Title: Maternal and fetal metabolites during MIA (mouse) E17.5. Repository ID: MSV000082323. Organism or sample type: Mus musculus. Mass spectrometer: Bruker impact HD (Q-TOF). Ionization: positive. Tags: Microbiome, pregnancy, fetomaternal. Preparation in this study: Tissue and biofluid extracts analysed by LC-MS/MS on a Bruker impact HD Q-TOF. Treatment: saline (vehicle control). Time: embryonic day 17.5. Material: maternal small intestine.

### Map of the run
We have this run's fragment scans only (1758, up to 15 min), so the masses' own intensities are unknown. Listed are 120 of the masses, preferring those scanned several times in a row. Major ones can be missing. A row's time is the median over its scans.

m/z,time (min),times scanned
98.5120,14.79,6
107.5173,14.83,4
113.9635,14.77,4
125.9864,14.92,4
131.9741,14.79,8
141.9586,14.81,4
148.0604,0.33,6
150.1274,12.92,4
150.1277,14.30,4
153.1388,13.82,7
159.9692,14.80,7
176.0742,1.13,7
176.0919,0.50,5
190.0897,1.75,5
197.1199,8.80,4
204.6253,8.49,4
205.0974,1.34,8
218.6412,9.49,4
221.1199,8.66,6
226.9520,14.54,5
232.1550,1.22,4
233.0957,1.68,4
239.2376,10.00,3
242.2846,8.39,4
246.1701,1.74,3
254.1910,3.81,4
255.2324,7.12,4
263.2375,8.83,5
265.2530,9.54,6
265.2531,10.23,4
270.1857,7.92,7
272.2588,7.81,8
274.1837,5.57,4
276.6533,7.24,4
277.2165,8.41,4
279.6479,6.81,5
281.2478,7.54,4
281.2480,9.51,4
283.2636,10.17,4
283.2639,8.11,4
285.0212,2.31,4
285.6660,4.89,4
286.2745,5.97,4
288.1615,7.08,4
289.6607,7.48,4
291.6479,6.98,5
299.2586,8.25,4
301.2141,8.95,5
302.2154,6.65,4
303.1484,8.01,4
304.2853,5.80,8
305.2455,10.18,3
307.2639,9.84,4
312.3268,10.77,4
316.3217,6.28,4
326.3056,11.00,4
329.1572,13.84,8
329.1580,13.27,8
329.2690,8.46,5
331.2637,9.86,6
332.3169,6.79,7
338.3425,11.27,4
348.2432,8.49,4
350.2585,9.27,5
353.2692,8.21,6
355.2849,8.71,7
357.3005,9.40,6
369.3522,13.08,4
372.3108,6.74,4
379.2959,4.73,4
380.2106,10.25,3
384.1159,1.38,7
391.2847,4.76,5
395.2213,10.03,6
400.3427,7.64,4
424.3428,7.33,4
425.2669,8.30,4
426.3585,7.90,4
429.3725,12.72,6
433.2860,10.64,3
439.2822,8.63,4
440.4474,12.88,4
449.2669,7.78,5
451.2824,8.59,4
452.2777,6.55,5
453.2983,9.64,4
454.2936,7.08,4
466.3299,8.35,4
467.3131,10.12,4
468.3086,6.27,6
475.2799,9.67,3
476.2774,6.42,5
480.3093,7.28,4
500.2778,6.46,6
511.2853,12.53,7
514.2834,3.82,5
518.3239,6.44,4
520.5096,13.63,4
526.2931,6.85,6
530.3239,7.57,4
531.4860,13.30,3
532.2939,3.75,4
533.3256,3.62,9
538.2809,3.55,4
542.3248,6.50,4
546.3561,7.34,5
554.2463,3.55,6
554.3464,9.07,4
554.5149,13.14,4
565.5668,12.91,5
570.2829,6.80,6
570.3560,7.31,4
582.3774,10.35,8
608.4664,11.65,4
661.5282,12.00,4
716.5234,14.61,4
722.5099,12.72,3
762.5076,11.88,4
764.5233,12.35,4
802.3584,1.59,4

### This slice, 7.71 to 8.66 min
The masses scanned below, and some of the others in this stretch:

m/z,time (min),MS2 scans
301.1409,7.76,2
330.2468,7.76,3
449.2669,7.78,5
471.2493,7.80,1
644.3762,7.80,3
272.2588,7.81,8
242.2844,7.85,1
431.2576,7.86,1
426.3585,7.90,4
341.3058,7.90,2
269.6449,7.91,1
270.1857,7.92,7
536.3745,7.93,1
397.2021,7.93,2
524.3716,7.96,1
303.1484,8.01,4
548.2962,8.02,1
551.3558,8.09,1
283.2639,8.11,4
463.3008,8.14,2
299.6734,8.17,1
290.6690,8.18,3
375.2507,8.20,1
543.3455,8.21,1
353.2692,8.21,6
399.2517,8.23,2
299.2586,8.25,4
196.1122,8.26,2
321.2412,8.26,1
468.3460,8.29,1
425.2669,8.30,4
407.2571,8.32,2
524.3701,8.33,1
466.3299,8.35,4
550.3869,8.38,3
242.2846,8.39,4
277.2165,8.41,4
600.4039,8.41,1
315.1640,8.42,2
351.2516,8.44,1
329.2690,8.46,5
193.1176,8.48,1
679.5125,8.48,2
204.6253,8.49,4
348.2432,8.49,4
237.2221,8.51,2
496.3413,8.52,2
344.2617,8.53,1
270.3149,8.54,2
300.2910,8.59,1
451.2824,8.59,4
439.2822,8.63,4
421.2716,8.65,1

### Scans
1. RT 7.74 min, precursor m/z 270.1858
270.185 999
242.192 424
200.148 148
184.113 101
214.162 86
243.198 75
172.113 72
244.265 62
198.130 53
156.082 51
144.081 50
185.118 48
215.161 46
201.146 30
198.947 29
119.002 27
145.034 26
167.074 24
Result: Precursor loses CO to 242.192. Low-mass fragments fit 144.081 C10H10N+. Formula: undetermined. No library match.

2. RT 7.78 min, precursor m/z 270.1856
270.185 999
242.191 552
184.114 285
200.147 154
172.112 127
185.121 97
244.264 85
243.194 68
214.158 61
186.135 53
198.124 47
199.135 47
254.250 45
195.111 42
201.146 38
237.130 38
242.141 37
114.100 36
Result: The ion is C18H24NO+. A better scan would help confirm this.

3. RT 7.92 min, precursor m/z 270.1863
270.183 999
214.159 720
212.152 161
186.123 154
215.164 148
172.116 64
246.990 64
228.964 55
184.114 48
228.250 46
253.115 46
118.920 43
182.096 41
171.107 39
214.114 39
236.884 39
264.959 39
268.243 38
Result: Formula candidates: C18H24NO+ 0.08. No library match.

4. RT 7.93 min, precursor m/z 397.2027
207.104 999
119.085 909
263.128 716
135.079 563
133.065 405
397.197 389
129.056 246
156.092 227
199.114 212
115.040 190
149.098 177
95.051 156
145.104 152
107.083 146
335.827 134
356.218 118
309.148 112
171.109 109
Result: Ion formula probably C24H29O5+. A better scan would help confirm this.

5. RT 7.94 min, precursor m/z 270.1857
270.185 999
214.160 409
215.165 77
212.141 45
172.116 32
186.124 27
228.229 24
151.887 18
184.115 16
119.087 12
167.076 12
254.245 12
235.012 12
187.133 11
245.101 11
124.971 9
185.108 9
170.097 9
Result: The ion is C18H24NO+. A better scan would help confirm this.
Annotated peaks:
  270.185 precursor
  214.160 C15H20N+ (loss of C3H4O)

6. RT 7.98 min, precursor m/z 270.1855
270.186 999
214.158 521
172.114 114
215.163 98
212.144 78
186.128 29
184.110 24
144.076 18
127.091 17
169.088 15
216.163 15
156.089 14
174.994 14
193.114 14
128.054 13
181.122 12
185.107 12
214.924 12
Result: The ion is C18H24NO+. A better scan would help confirm this.
Annotated peaks:
  270.186 precursor
  214.158 C15H20N+ (loss of C3H4O)
  212.144 C15H18N+ (loss of C3H6O)
  186.128 C13H16N+ (loss of C5H8O)

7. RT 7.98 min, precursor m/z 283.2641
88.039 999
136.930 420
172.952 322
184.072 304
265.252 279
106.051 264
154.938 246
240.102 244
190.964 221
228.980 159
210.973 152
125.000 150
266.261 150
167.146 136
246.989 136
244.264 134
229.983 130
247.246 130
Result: Precursor loses H2O to 265.252. Formula: undetermined. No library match.

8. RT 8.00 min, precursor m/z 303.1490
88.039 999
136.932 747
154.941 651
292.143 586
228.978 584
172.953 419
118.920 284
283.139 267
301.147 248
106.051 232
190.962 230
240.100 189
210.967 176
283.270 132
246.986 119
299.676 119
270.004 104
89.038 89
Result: Low-mass fragments fit 89.038 C7H5+, 88.039 C3H6NO2+. Formula: undetermined. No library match.

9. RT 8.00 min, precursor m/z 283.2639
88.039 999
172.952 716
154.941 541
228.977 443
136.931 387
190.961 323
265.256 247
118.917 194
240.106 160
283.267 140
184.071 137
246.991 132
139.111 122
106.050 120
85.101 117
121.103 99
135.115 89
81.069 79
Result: Ion formula probably C18H35O2+. A better scan would help confirm this. Some main peaks are unassigned, so the spectrum may be mixed.

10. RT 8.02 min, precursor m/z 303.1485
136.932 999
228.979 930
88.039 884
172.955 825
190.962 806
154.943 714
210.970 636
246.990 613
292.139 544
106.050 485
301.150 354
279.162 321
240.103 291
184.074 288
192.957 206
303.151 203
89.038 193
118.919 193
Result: Low-mass fragments fit 106.050 C3H8NO3+, 88.039 C3H6NO2+. Formula: undetermined. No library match.

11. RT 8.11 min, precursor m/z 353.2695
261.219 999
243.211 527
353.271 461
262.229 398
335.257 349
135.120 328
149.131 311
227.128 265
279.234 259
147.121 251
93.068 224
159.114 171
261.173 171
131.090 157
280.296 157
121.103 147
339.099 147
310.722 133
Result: The ion is C21H37O4+.

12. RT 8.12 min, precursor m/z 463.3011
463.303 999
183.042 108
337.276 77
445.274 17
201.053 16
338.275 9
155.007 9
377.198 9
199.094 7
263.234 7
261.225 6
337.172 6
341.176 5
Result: Ion formula probably C23H45NO6P+. The selected precursor is its M+1 isotope peak.

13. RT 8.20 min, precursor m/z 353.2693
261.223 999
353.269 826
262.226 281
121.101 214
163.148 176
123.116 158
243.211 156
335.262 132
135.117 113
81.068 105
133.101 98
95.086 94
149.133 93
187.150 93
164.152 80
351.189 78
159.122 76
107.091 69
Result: The ion is C21H37O4+.

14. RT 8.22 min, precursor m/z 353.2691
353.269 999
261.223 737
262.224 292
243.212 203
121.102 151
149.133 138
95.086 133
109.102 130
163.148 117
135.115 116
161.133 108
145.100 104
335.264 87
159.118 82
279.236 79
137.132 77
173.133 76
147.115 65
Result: The ion is C21H37O4+. A better scan would help confirm this.

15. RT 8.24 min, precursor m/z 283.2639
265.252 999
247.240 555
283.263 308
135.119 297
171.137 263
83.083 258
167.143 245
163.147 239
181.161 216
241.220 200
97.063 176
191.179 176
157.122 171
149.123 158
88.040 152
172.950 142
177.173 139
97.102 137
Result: Likely the lipid FA 18:1 (C18H34O2, [M+H]+).

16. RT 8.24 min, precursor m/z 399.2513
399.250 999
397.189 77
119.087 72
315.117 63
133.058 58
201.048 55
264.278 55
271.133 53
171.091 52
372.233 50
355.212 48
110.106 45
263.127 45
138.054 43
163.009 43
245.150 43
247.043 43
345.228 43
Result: Ion formula probably C23H36NaO4+. This ion alone may not settle the call.

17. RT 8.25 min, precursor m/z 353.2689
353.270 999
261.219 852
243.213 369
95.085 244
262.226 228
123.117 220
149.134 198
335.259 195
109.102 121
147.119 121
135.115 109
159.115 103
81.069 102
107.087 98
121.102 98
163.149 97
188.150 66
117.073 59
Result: The ion is C21H37O4+. A better scan would help confirm this.

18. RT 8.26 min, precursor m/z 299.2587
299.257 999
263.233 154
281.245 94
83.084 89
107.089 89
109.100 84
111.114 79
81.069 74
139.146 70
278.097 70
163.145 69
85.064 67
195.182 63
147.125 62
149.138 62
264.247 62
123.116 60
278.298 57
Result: Ion formula probably C18H35O3+.

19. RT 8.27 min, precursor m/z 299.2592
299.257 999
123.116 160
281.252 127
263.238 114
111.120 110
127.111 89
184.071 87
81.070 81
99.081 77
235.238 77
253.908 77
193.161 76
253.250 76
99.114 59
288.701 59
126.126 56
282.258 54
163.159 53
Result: Precursor loses 2 H2O to 263.238. Low-mass fragments fit 123.116 C9H15+, 99.081 C6H11O+, 81.070 C6H9+. Formula: undetermined. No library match.

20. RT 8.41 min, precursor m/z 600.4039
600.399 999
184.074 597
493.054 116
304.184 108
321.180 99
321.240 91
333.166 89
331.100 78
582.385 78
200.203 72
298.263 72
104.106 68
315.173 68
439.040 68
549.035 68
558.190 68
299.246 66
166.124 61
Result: lysophosphatidylcholine; LPC 24:4; C32H58NO7P; [M+H]+. Double-bond position and branching are not determined.
Annotated peaks:
  600.399 precursor
  184.074 C5H15NO4P+

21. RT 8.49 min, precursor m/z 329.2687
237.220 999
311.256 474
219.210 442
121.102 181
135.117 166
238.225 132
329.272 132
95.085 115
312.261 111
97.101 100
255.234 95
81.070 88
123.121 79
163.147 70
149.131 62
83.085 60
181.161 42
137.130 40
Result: Likely the lipid MG 16:1 (C19H36O4, [M+H]+).
Annotated peaks:
  329.272 precursor
  237.220 C16H29O+ (loss of C3H8O3)
  219.210 C16H27+
  135.117 C10H15+
  121.102 C9H13+
  97.101 C7H13+
  95.085 C7H11+
  83.085 C6H11+
  81.070 C6H9+

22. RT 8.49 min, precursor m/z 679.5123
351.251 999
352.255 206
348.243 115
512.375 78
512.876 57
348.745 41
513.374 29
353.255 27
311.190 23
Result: Appears at about the same time as scan 21, and together they fit one molecule, C19H36O4, as [M+H]+ there and [2M+Na]+ here. Likely the lipid MG 16:1 (C19H36O4, [2M+Na]+). This ion alone may not settle the call.
Annotated peaks:
  351.251 C19H36NaO4+

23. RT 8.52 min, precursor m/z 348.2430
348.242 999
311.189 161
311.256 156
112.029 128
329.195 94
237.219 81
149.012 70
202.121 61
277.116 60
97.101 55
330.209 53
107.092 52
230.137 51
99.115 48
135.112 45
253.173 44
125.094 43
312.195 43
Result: Low-mass fragments fit 135.112 C5H15N2O2+, 97.101 C7H13+. Formula: undetermined. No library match.

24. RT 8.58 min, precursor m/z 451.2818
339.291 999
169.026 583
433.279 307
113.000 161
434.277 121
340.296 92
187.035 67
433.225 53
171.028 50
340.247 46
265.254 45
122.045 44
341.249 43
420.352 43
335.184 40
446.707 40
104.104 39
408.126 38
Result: Ion formula probably C22H44O7P+.

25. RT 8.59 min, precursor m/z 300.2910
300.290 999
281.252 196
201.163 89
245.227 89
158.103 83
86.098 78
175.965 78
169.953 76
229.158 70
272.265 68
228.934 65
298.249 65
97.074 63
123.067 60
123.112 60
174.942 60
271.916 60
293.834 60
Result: Ion formula probably C18H38NO2+. A better scan would help confirm this.

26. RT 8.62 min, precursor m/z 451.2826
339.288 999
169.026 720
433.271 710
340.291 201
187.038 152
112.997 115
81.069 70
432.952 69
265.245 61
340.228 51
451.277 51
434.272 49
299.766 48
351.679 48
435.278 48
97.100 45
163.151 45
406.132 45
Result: Tentatively CCCCCCCCC=CCCCCCCCC(=O)OCC(O)COP(=O)(O)OC or a related isomer (C22H43O7P, [M+H]+). Class: Glycerophospholipids.
Annotated peaks:
  451.277 precursor
  433.271 C22H42O6P+ (loss of H2O)
  339.288 C21H39O3+ (loss of CH5O4P)
  169.026 C4H10O5P+
  81.069 C6H9+
Candidates for C22H43O7P [M+H]+, with the chance of each:
  40% CCCCCCCCC=CCCCCCCCC(=O)OCC(O)COP(=O)(O)OC
  22% CCCCCCCCC=CCCCCCCCC(=O)OC(CO)COP(=O)(O)OC
  5% CCCCCCCCC=CCCCCCCCC(=O)OCC(O)COCP(=O)(O)O
  33% other

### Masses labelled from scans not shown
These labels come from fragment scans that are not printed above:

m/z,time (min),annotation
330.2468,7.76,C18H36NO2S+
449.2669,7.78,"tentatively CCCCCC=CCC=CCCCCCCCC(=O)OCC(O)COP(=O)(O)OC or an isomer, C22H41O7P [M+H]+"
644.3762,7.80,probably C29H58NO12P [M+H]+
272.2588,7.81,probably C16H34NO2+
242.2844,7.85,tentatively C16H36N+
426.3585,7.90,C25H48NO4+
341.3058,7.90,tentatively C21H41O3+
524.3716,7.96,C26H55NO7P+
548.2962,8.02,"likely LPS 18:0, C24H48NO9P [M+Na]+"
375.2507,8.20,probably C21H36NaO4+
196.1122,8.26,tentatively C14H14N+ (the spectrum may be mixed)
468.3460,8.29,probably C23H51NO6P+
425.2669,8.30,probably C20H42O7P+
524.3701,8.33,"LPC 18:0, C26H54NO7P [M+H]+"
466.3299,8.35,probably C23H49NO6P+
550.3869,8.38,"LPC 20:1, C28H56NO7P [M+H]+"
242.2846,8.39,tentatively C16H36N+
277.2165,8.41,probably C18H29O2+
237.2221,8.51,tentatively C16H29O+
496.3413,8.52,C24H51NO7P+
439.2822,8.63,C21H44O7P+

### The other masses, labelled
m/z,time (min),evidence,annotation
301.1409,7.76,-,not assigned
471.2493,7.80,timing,probably [M+Na]+ of the molecule that gives 449.2669 (tentatively CCCCCC=CCC=CCCCCCCCC(=O)OCC(O)COP(=O)(O)OC or an isomer)
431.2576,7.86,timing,probably [M+H-H2O]+ of the molecule that gives 449.2669 (tentatively CCCCCC=CCC=CCCCCCCCC(=O)OCC(O)COP(=O)(O)OC or an isomer)
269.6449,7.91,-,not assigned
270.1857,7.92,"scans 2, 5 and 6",probably C18H24NO+
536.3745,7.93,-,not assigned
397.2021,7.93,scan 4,tentatively C24H29O5+
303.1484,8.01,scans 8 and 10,not assigned
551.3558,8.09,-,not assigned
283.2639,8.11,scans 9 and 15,"likely FA 18:1, C18H34O2 [M+H]+"
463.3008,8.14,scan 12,perhaps an isotope peak of C23H45NO6P+
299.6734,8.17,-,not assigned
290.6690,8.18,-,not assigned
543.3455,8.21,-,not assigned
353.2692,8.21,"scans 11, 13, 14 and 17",probably C21H37O4+
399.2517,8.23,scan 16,tentatively C23H36NaO4+
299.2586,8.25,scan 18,tentatively C18H35O3+
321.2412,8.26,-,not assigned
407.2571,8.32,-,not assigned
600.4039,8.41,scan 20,"LPC 24:4, C32H58NO7P [M+H]+"
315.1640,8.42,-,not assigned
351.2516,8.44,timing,probably [M+Na]+ of the molecule that gives 329.2690 (likely MG 16:1)
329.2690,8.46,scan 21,"likely MG 16:1, C19H36O4 [M+H]+"
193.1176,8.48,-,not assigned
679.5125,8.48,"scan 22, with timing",probably [2M+Na]+ of the molecule that gives 329.2690 (likely MG 16:1)
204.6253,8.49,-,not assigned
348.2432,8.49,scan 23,not assigned
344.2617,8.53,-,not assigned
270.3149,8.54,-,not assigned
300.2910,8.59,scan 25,tentatively C18H38NO2+
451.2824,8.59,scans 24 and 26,"tentatively CCCCCCCCC=CCCCCCCCC(=O)OCC(O)COP(=O)(O)OC or an isomer, C22H43O7P [M+H]+"
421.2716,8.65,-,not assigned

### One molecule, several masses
- At 7.78 min, 3 masses probably come from one molecule, tentatively CCCCCC=CCC=CCCCCCCCC(=O)OCC(O)COP(=O)(O)OC or an isomer (C22H41O7P): 449.2669 [M+H]+, 471.2493 [M+Na]+ and 431.2576 [M+H-H2O]+.
- At 8.46 min, 3 masses probably come from one molecule, likely MG 16:1 (C19H36O4): 329.2690 [M+H]+, 351.2516 [M+Na]+ and 679.5125 [2M+Na]+.